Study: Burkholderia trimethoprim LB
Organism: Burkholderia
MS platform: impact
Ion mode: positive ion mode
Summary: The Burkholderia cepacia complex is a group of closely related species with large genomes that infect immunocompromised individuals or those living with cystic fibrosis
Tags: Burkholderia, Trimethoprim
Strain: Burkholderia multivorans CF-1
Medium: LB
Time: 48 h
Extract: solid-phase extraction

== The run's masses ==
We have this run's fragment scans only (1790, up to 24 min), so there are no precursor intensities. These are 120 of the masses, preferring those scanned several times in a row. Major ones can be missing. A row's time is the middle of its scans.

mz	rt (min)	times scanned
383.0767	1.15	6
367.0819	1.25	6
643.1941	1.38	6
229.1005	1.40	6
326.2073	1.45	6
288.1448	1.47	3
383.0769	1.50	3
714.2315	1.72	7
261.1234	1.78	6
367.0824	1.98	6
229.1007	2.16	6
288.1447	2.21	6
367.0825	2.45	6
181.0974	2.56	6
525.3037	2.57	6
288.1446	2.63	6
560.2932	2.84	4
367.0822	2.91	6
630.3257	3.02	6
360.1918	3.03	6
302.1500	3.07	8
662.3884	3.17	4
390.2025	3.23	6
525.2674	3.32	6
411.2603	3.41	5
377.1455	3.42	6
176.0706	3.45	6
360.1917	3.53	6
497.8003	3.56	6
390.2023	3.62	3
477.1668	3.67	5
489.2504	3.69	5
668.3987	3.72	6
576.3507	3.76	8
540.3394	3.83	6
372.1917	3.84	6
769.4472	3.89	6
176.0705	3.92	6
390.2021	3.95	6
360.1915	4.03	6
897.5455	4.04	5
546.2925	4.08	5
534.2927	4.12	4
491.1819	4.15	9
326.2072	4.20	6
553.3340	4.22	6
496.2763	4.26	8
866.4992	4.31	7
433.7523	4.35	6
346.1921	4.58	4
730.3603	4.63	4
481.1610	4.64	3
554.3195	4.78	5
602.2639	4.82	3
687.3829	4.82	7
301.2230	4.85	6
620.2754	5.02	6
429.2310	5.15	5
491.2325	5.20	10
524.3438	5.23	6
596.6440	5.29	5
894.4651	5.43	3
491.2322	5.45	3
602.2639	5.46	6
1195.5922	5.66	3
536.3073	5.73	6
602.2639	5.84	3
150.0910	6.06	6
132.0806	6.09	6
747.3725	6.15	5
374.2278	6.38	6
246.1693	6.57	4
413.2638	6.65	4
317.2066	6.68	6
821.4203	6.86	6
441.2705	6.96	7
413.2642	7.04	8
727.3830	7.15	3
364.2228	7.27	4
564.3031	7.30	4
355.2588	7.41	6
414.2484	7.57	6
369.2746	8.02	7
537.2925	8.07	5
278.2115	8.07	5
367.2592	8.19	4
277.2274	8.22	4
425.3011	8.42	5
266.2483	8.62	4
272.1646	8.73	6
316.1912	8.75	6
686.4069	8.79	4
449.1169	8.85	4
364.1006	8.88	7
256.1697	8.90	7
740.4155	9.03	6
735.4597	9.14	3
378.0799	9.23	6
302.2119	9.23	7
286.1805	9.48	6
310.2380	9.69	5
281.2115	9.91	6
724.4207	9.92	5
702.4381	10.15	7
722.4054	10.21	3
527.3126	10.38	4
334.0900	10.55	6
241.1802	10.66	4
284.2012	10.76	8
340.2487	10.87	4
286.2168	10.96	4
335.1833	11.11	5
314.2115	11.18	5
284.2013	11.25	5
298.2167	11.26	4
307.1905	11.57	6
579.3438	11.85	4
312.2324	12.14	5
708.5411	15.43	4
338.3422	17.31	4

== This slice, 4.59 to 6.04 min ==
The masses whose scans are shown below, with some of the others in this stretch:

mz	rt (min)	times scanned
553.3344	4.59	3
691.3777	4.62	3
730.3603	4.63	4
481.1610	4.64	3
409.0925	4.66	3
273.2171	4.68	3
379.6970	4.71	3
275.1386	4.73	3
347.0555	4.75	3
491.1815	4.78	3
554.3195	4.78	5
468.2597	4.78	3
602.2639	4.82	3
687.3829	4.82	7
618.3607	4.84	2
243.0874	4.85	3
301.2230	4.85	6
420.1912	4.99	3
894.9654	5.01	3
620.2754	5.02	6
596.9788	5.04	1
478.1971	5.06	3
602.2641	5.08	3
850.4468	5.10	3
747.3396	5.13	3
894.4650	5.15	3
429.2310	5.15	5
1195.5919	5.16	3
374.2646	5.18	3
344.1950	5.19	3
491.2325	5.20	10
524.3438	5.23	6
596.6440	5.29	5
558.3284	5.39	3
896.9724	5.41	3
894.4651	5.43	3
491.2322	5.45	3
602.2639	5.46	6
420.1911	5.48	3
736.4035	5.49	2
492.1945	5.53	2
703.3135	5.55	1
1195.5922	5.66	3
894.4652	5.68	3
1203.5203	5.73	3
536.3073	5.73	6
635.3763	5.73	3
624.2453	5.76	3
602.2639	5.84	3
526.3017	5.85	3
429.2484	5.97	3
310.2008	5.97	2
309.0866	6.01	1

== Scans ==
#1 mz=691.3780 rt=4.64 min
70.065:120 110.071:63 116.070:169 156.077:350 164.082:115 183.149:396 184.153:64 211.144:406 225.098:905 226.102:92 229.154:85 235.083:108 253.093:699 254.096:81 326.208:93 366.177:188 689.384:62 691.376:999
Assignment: Likely formula C32H50N8O9 ([M+H]+, ion C32H51N8O9+). (p = 0.94). Class: Polypeptides.
Assigned peaks:
- 70.065 C4H8N+
- 110.071 C5H8N3+
- 116.070 C5H10NO2+
- 156.077 C6H10N3O2+
- 164.082 C8H10N3O+
- 183.149 C10H19N2O+
- 211.144 C11H19N2O2+
- 225.098 C9H13N4O3+
- 229.154 C11H21N2O3+
- 235.083 C10H11N4O3+
- 691.376 C32H51N8O9+ (precursor)

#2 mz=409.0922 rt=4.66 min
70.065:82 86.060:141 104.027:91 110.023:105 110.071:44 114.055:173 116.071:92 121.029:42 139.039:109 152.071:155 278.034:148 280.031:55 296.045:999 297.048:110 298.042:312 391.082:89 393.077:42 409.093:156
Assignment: Likely formula C16H22Cl2N2O6 ([M+H]+, ion C16H23Cl2N2O6+). (p = 0.90).
Assigned peaks:
- 70.065 C4H8N+
- 86.060 C4H8NO+
- 104.027 C4H7ClN+
- 110.023 C5H4NO2+
- 114.055 C5H8NO2+
- 116.071 C5H10NO2+
- 121.029 C7H5O2+
- 139.039 C7H7O3+
- 152.071 C8H10NO2+
- 278.034 C11H14Cl2NO3+
- 296.045 C11H16Cl2NO4+
- 391.082 C16H21Cl2N2O5+
- 409.093 C16H23Cl2N2O6+ (precursor)
Candidates for C16H22Cl2N2O6 [M+H]+, with the chance of each:
- CC(=O)NC(C)C(=O)NC1C2CC(O)CC(O)=C2C(=O)OC1(C)C(Cl)Cl (in silico) (0.18)
- something else (0.82)

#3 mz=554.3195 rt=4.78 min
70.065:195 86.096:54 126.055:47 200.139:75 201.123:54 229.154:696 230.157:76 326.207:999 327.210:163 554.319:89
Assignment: Likely formula C26H43N5O8 ([M+H]+, ion C26H44N5O8+). (p = 0.92). Class: Polypeptides.
Assigned peaks:
- 70.065 C4H8N+
- 86.096 C5H12N+
- 126.055 C6H8NO2+
- 200.139 C9H18N3O2+
- 201.123 C9H17N2O3+
- 229.154 C11H21N2O3+
- 326.207 C16H28N3O4+
- 554.319 C26H44N5O8+ (precursor)
Candidates for C26H43N5O8 [M+H]+, with the chance of each:
- CCC(C)C(NC(=O)C1CCCN1C(=O)C1CCCN1C(=O)C(NC(=O)C(N)CC(=O)O)C(C)CC)C(=O)O (in silico) (0.08)
- CCC(C)C(NC(=O)C(N)CC(=O)O)C(=O)N1CCCC1C(=O)N1CCCC1C(=O)NC(CC(C)C)C(=O)O (in silico) (0.03)
- something else (0.89)

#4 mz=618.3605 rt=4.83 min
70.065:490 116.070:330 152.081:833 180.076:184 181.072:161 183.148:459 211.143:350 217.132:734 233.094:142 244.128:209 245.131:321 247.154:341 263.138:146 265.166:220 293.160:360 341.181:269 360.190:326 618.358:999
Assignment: By mass alone: 152.081 C7H10N3O+, 116.070 C5H10NO2+, 70.065 C4H8N+.

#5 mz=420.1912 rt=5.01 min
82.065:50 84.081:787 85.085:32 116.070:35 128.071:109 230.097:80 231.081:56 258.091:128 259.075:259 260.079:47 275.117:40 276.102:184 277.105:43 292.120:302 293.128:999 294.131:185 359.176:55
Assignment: Likely formula C24H25N3O4 ([M+H]+, ion C24H26N3O4+). (p = 0.89).
Assigned peaks:
- 82.065 C5H8N+
- 84.081 C5H10N+
- 128.071 C6H10NO2+
- 230.097 C17H12N+
- 231.081 C17H11O+
- 258.091 C18H12NO+
- 259.075 C18H11O2+
- 275.117 C18H15N2O+
- 276.102 C18H14NO2+
- 292.120 C18H16N2O2+•
- 293.128 C18H17N2O2+
- 359.176 C23H23N2O2+

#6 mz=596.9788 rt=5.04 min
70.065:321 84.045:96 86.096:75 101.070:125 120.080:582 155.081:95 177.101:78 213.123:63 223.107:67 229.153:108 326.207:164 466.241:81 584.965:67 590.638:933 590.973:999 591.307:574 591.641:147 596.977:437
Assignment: By mass alone: 155.081 C7H11N2O2+, 120.080 C8H10N+, 101.070 C4H9N2O+, 86.096 C5H12N+, 84.045 C4H6NO+, 70.065 C4H8N+.

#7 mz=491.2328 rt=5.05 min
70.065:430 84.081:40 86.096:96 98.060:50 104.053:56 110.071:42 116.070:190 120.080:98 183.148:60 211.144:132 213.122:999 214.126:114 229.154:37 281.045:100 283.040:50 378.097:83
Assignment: Likely formula C24H34N4O5S ([M+H]+, ion C24H35N4O5S+). (p = 0.98).
Assigned peaks:
- 70.065 C4H8N+
- 84.081 C5H10N+
- 86.096 C5H12N+
- 98.060 C5H8NO+
- 104.053 C4H10NS+
- 110.071 C5H8N3+
- 116.070 C5H10NO2+
- 120.080 C8H10N+
- 183.148 C10H19N2O+
- 211.144 C11H19N2O2+
- 213.122 C10H17N2O3+
- 281.045 C11H11N3O4S+•
Candidates for C24H34N4O5S [M+H]+, with the chance of each:
- CSCCC(N)C(=O)NC(Cc1ccccc1)C(=O)N1CCCC1C(=O)N1CCCC1C(=O)O (in silico) (0.20)
- something else (0.80)

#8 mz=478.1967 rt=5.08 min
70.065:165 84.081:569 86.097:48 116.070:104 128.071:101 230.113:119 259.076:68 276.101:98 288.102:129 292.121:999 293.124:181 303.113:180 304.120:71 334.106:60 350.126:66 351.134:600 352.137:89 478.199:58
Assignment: By mass alone: 128.071 C6H10NO2+, 116.070 C5H10NO2+, 84.081 C5H10N+, 70.065 C4H8N+. Candidate ion formulas, none certain: C26H28N3O6+, score 0.36.

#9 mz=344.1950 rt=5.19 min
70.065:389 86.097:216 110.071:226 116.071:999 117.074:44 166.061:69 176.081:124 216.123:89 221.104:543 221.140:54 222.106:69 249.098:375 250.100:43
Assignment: By mass alone: 116.071 C5H10NO2+, 110.071 C5H8N3+, 86.097 C5H12N+, 70.065 C4H8N+.

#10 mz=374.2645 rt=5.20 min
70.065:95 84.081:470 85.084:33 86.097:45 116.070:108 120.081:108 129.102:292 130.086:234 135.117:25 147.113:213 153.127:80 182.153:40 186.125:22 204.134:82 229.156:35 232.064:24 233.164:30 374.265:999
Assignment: Likely formula C18H35N3O5 ([M+H]+, ion C18H36N3O5+). (p = 0.94).
Assigned peaks:
- 70.065 C4H8N+
- 84.081 C5H10N+
- 86.097 C5H12N+
- 116.070 C5H10NO2+
- 120.081 C8H10N+
- 129.102 C6H13N2O+
- 130.086 C6H12NO2+
- 135.117 C10H15+
- 147.113 C6H15N2O2+
- 153.127 C10H17O+
- 182.153 C11H20NO+
- 186.125 C8H16N3O2+
- 204.134 C8H18N3O3+
- 374.265 C18H36N3O5+ (precursor)
Candidates for C18H35N3O5 [M+H]+, with the chance of each:
- CCCCCCCC(O)CC(=O)NCC(=O)NC(CCCCN)C(=O)O (in silico) (0.19)
- something else (0.81)

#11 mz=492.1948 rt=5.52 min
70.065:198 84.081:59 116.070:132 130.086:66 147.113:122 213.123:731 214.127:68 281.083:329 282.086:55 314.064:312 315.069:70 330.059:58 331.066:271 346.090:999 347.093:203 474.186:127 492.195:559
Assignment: Neutral losses: H2O to 474.186. Candidate ion formulas, none certain: C27H30N3O4S+, score 0.60; C21H31N3NaO9+, score 0.13. The first would be C27H29N3O4S as [M+H]+. If C27H30N3O4S+: fragment formulas: 474.186 C27H28N3O3S+, 346.090 C21H16NO2S+, 330.059 C20H12NO2S+, 314.064 C20H12NOS+, 213.123 C10H17N2O3+, 147.113 C6H15N2O2+, 130.086 C6H12NO2+, 116.070 C5H10NO2+, 84.081 C5H10N+, 70.065 C4H8N+.

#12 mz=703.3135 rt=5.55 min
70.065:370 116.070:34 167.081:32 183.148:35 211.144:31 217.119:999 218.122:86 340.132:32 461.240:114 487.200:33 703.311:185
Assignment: Best formula C39H39FN8O4 as [M+H]+; not identified further.
Assigned peaks:
- 70.065 C4H8N+
- 703.311 C39H40FN8O4+ (precursor)

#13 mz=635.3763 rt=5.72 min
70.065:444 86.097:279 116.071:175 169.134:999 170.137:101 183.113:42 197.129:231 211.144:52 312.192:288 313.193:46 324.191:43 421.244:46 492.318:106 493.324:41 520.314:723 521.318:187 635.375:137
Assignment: Likely formula C31H50N6O8 ([M+H]+, ion C31H51N6O8+). (p = 1.00). Class: Polypeptides.
Assigned peaks:
- 70.065 C4H8N+
- 86.097 C5H12N+
- 116.071 C5H10NO2+
- 169.134 C9H17N2O+
- 183.113 C9H15N2O2+
- 197.129 C10H17N2O2+
- 211.144 C11H19N2O2+
- 312.192 C15H26N3O4+
- 324.191 C16H26N3O4+
- 421.244 C21H33N4O5+
- 492.318 C25H42N5O5+
- 520.314 C26H42N5O6+
- 635.375 C31H51N6O8+ (precursor)

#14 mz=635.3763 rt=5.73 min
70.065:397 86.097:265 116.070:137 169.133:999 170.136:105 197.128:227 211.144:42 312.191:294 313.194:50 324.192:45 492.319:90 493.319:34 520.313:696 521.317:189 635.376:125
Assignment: Likely formula C31H50N6O8 ([M+H]+, ion C31H51N6O8+). (p = 1.00). Class: Polypeptides.
Assigned peaks:
- 70.065 C4H8N+
- 86.097 C5H12N+
- 116.070 C5H10NO2+
- 169.133 C9H17N2O+
- 197.128 C10H17N2O2+
- 211.144 C11H19N2O2+
- 312.191 C15H26N3O4+
- 324.192 C16H26N3O4+
- 492.319 C25H42N5O5+
- 520.313 C26H42N5O6+
- 635.376 C31H51N6O8+ (precursor)

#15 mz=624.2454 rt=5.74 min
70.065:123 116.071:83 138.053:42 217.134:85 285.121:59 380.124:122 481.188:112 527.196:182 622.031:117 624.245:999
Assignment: Likely formula C29H39N5O7S ([M+Na]+, ion C29H39N5NaO7S+). This ion alone may not settle the call. (p = 0.91).
Assigned peaks:
- 70.065 C4H8N+
- 116.071 C5H10NO2+
- 138.053 C5H9NNaO2+
- 217.134 C13H17N2O+
- 481.188 C23H30N4NaO4S+
- 624.245 C29H39N5NaO7S+ (precursor)

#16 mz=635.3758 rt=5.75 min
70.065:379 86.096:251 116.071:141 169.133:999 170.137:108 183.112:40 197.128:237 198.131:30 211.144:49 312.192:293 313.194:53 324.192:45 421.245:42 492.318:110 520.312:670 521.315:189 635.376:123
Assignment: Likely formula C31H50N6O8 ([M+H]+, ion C31H51N6O8+). (p = 1.00).
Assigned peaks:
- 70.065 C4H8N+
- 86.096 C5H12N+
- 116.071 C5H10NO2+
- 169.133 C9H17N2O+
- 183.112 C9H15N2O2+
- 197.128 C10H17N2O2+
- 211.144 C11H19N2O2+
- 312.192 C15H26N3O4+
- 324.192 C16H26N3O4+
- 421.245 C21H33N4O5+
- 492.318 C25H42N5O5+
- 520.312 C26H42N5O6+
- 635.376 C31H51N6O8+ (precursor)

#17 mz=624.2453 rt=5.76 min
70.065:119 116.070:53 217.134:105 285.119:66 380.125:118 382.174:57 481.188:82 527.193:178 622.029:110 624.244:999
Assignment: Likely formula C29H39N5O7S ([M+Na]+, ion C29H39N5NaO7S+). This ion alone may not settle the call. (p = 0.92).
Assigned peaks:
- 70.065 C4H8N+
- 116.070 C5H10NO2+
- 217.134 C13H17N2O+
- 285.119 C11H17N4O5+
- 481.188 C23H30N4NaO4S+
- 527.193 C24H32N4NaO6S+
- 624.244 C29H39N5NaO7S+ (precursor)

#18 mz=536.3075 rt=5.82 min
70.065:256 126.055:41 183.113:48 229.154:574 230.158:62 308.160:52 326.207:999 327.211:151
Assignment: Likely formula C26H41N5O7 ([M+H]+, ion C26H42N5O7+). (p = 0.99). Class: Polypeptides.
Assigned peaks:
- 70.065 C4H8N+
- 126.055 C6H8NO2+
- 183.113 C9H15N2O2+
- 229.154 C11H21N2O3+
- 308.160 C15H22N3O4+
- 326.207 C16H28N3O4+
Candidates for C26H41N5O7 [M+H]+, with the chance of each:
- CC(C)CC(NC(=O)C1CCCN1C(=O)C1CCCN1C(=O)C(NC(=O)C1CCC(=O)N1)C(C)C)C(=O)O (in silico) (0.08)
- CCC(C)C(NC(=O)C1CCCN1C(=O)C1CCCN1C(=O)C(NC(=O)C1CCC(=O)N1)C(C)C)C(=O)O (in silico) (0.05)
- something else (0.87)

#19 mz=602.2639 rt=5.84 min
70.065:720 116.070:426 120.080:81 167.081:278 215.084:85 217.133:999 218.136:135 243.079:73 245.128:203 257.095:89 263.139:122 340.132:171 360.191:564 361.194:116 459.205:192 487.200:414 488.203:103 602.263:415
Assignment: Elutes with scan 15, and together they fit one molecule, C29H39N5O7S, as [M+Na]+ there and [M+H]+ here. So this ion is probably C29H40N5O7S+.
Assigned peaks:
- 70.065 C4H8N+
- 116.070 C5H10NO2+
- 120.080 C8H10N+
- 167.081 C8H11N2O2+
- 215.084 C9H15N2O2S+
- 217.133 C13H17N2O+
- 245.128 C14H17N2O2+
- 263.139 C14H19N2O3+
- 340.132 C15H22N3O4S+
- 459.205 C23H31N4O4S+
- 487.200 C24H31N4O5S+
- 602.263 C29H40N5O7S+ (precursor)
Candidates for C29H39N5O7S [M+H]+, with the chance of each:
- CSCCC(NC(=O)C1CCC(=O)N1)C(=O)N1CCCC1C(=O)NC(Cc1ccccc1)C(=O)N1CCCC1C(=O)O (in silico) (0.17)
- something else (0.83)

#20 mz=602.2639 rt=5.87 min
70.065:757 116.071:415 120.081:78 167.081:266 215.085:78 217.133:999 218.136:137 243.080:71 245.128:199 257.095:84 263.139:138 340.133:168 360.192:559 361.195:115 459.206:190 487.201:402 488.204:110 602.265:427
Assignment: Elutes with scan 15, and the two masses fit one molecule, C29H39N5O7S, as [M+Na]+ there and [M+H]+ here. So this ion is probably C29H40N5O7S+.
Assigned peaks:
- 70.065 C4H8N+
- 116.071 C5H10NO2+
- 120.081 C8H10N+
- 167.081 C8H11N2O2+
- 217.133 C13H17N2O+
- 245.128 C14H17N2O2+
- 263.139 C14H19N2O3+
- 340.133 C15H22N3O4S+
- 459.206 C23H31N4O4S+
- 487.201 C24H31N4O5S+
- 602.265 C29H40N5O7S+ (precursor)
Candidates for C29H39N5O7S [M+H]+, with the chance of each:
- CSCCC(NC(=O)C1CCC(=O)N1)C(=O)N1CCCC1C(=O)NC(Cc1ccccc1)C(=O)N1CCCC1C(=O)O (in silico) (0.17)
- something else (0.83)

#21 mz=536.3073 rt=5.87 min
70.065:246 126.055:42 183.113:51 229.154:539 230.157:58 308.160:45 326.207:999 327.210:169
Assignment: Likely formula C26H41N5O7 ([M+H]+, ion C26H42N5O7+). (p = 0.99).
Assigned peaks:
- 70.065 C4H8N+
- 126.055 C6H8NO2+
- 183.113 C9H15N2O2+
- 229.154 C11H21N2O3+
- 308.160 C15H22N3O4+
- 326.207 C16H28N3O4+
Candidates for C26H41N5O7 [M+H]+, with the chance of each:
- CC(C)CC(NC(=O)C1CCCN1C(=O)C1CCCN1C(=O)C(NC(=O)C1CCC(=O)N1)C(C)C)C(=O)O (in silico) (0.08)
- CCC(C)C(NC(=O)C1CCCN1C(=O)C1CCCN1C(=O)C(NC(=O)C1CCC(=O)N1)C(C)C)C(=O)O (in silico) (0.05)
- something else (0.87)

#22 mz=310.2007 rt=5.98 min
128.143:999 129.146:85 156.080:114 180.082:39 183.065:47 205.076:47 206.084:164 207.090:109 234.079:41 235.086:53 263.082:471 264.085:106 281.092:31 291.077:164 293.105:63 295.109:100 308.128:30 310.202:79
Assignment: Ion formula probably C17H28NO4+. (p = 0.72).
Assigned peaks:
- 128.143 C8H18N+
- 156.080 C11H10N+
- 183.065 C9H11O4+
- 207.090 C11H13NO3+•
- 310.202 C17H28NO4+ (precursor)

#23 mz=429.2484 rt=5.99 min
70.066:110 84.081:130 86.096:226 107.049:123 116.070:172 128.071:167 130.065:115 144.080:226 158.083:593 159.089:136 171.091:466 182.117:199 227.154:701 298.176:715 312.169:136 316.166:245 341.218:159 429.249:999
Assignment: Likely formula C23H32N4O4 ([M+H]+, ion C23H33N4O4+). (p = 0.82).
Assigned peaks:
- 70.066 C4H8N+
- 84.081 C5H10N+
- 86.096 C5H12N+
- 107.049 C7H7O+
- 116.070 C5H10NO2+
- 128.071 C6H10NO2+
- 130.065 C9H8N+
- 144.080 C10H10N+
- 158.083 C10H10N2+•
- 171.091 C11H11N2+
- 182.117 C10H16NO2+
- 227.154 C15H19N2+
- 298.176 C14H24N3O4+
- 312.169 C18H22N3O2+
- 316.166 C17H22N3O3+
- 341.218 C16H29N4O4+
- 429.249 C23H33N4O4+ (precursor)

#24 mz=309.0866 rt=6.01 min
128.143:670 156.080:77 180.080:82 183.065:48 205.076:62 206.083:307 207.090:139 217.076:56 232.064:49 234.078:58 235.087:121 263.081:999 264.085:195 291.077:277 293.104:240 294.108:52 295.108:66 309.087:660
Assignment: Likely formula C17H12N2O4 ([M+H]+, ion C17H13N2O4+). (p = 0.98).
Assigned peaks:
- 156.080 C11H10N+
- 205.076 C14H9N2+
- 206.083 C14H10N2+•
- 217.076 C15H9N2+
- 235.087 C15H11N2O+
- 263.081 C16H11N2O2+
- 291.077 C17H11N2O3+
- 309.087 C17H13N2O4+ (precursor)
Candidates for C17H12N2O4 [M+H]+, with the chance of each:
- Flazin, O=C(O)c1cc2c([nH]c3ccccc32)c(-c2ccc(CO)o2)n1 (0.29)
- Chaetominedione, O=c1[nH]c(=O)c(-c2ccc(CO)o2)c2[nH]c3ccccc3cc1-2 (0.10)
- O=C(O)c1cccc2[nH]c(C=Cc3ccc4c(c3)OOC4)nc12 (0.08)
- O=C1c2ncccc2-c2[nH]c(=O)c3cc(CO)c(CO)cc3c21 (0.03)
- something else (0.50)

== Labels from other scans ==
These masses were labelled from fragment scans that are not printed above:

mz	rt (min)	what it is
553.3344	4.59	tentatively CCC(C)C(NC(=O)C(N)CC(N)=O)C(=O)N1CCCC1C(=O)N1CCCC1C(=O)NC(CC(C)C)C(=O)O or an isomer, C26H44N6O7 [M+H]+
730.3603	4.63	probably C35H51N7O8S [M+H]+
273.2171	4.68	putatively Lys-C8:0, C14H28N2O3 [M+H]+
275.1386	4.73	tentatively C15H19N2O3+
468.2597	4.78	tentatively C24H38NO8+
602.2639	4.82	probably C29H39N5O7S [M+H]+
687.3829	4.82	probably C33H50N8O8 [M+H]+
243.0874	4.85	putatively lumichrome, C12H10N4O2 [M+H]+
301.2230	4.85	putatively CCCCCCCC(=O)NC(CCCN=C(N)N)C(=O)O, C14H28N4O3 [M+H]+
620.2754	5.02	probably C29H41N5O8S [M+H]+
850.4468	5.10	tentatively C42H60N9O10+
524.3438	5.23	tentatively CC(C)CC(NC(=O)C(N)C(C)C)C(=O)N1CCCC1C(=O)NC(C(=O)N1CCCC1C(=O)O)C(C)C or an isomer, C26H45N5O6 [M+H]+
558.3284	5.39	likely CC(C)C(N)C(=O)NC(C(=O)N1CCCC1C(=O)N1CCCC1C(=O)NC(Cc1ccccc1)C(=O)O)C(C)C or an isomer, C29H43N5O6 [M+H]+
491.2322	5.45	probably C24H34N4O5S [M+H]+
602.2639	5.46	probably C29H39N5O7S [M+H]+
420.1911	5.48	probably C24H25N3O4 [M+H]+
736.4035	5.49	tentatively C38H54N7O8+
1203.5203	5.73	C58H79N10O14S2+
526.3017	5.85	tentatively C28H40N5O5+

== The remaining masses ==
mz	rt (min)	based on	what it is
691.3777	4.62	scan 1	probably C32H50N8O9 [M+H]+
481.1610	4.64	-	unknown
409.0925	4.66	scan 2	probably C16H22Cl2N2O6 [M+H]+
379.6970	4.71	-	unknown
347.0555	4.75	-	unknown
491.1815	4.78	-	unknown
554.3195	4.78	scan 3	probably C26H43N5O8 [M+H]+
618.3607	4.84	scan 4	unknown
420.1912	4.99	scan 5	probably C24H25N3O4 [M+H]+
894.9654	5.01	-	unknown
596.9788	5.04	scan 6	unknown
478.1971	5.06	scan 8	unknown
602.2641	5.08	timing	probably [M+H-H2O]+ of the molecule that gives 620.2754 (C29H41N5O8S)
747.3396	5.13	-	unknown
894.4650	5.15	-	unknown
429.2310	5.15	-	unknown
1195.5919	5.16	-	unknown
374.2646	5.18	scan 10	probably C18H35N3O5 [M+H]+
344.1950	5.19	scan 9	unknown
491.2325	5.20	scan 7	probably C24H34N4O5S [M+H]+
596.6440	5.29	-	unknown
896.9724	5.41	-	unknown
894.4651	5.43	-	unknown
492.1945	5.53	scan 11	unknown
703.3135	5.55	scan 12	probably C39H39FN8O4 [M+H]+
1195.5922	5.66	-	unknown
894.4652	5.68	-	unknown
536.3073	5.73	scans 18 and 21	probably C26H41N5O7 [M+H]+
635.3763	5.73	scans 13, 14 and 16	probably C31H50N6O8 [M+H]+
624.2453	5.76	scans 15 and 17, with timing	probably [M+Na]+ of the molecule that gives 602.2639 (C29H39N5O7S)
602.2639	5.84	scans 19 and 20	probably C29H39N5O7S [M+H]+
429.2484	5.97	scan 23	probably C23H32N4O4 [M+H]+
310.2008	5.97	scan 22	tentatively C17H28NO4+
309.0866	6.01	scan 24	probably C17H12N2O4 [M+H]+

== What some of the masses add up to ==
- At 5.02 min, 2 masses probably come from one molecule, C29H41N5O8S: 620.2754 [M+H]+ and 602.2641 [M+H-H2O]+.
- At 5.84 min, 2 masses probably come from one molecule, C29H39N5O7S: 602.2639 [M+H]+ and 624.2453 [M+Na]+.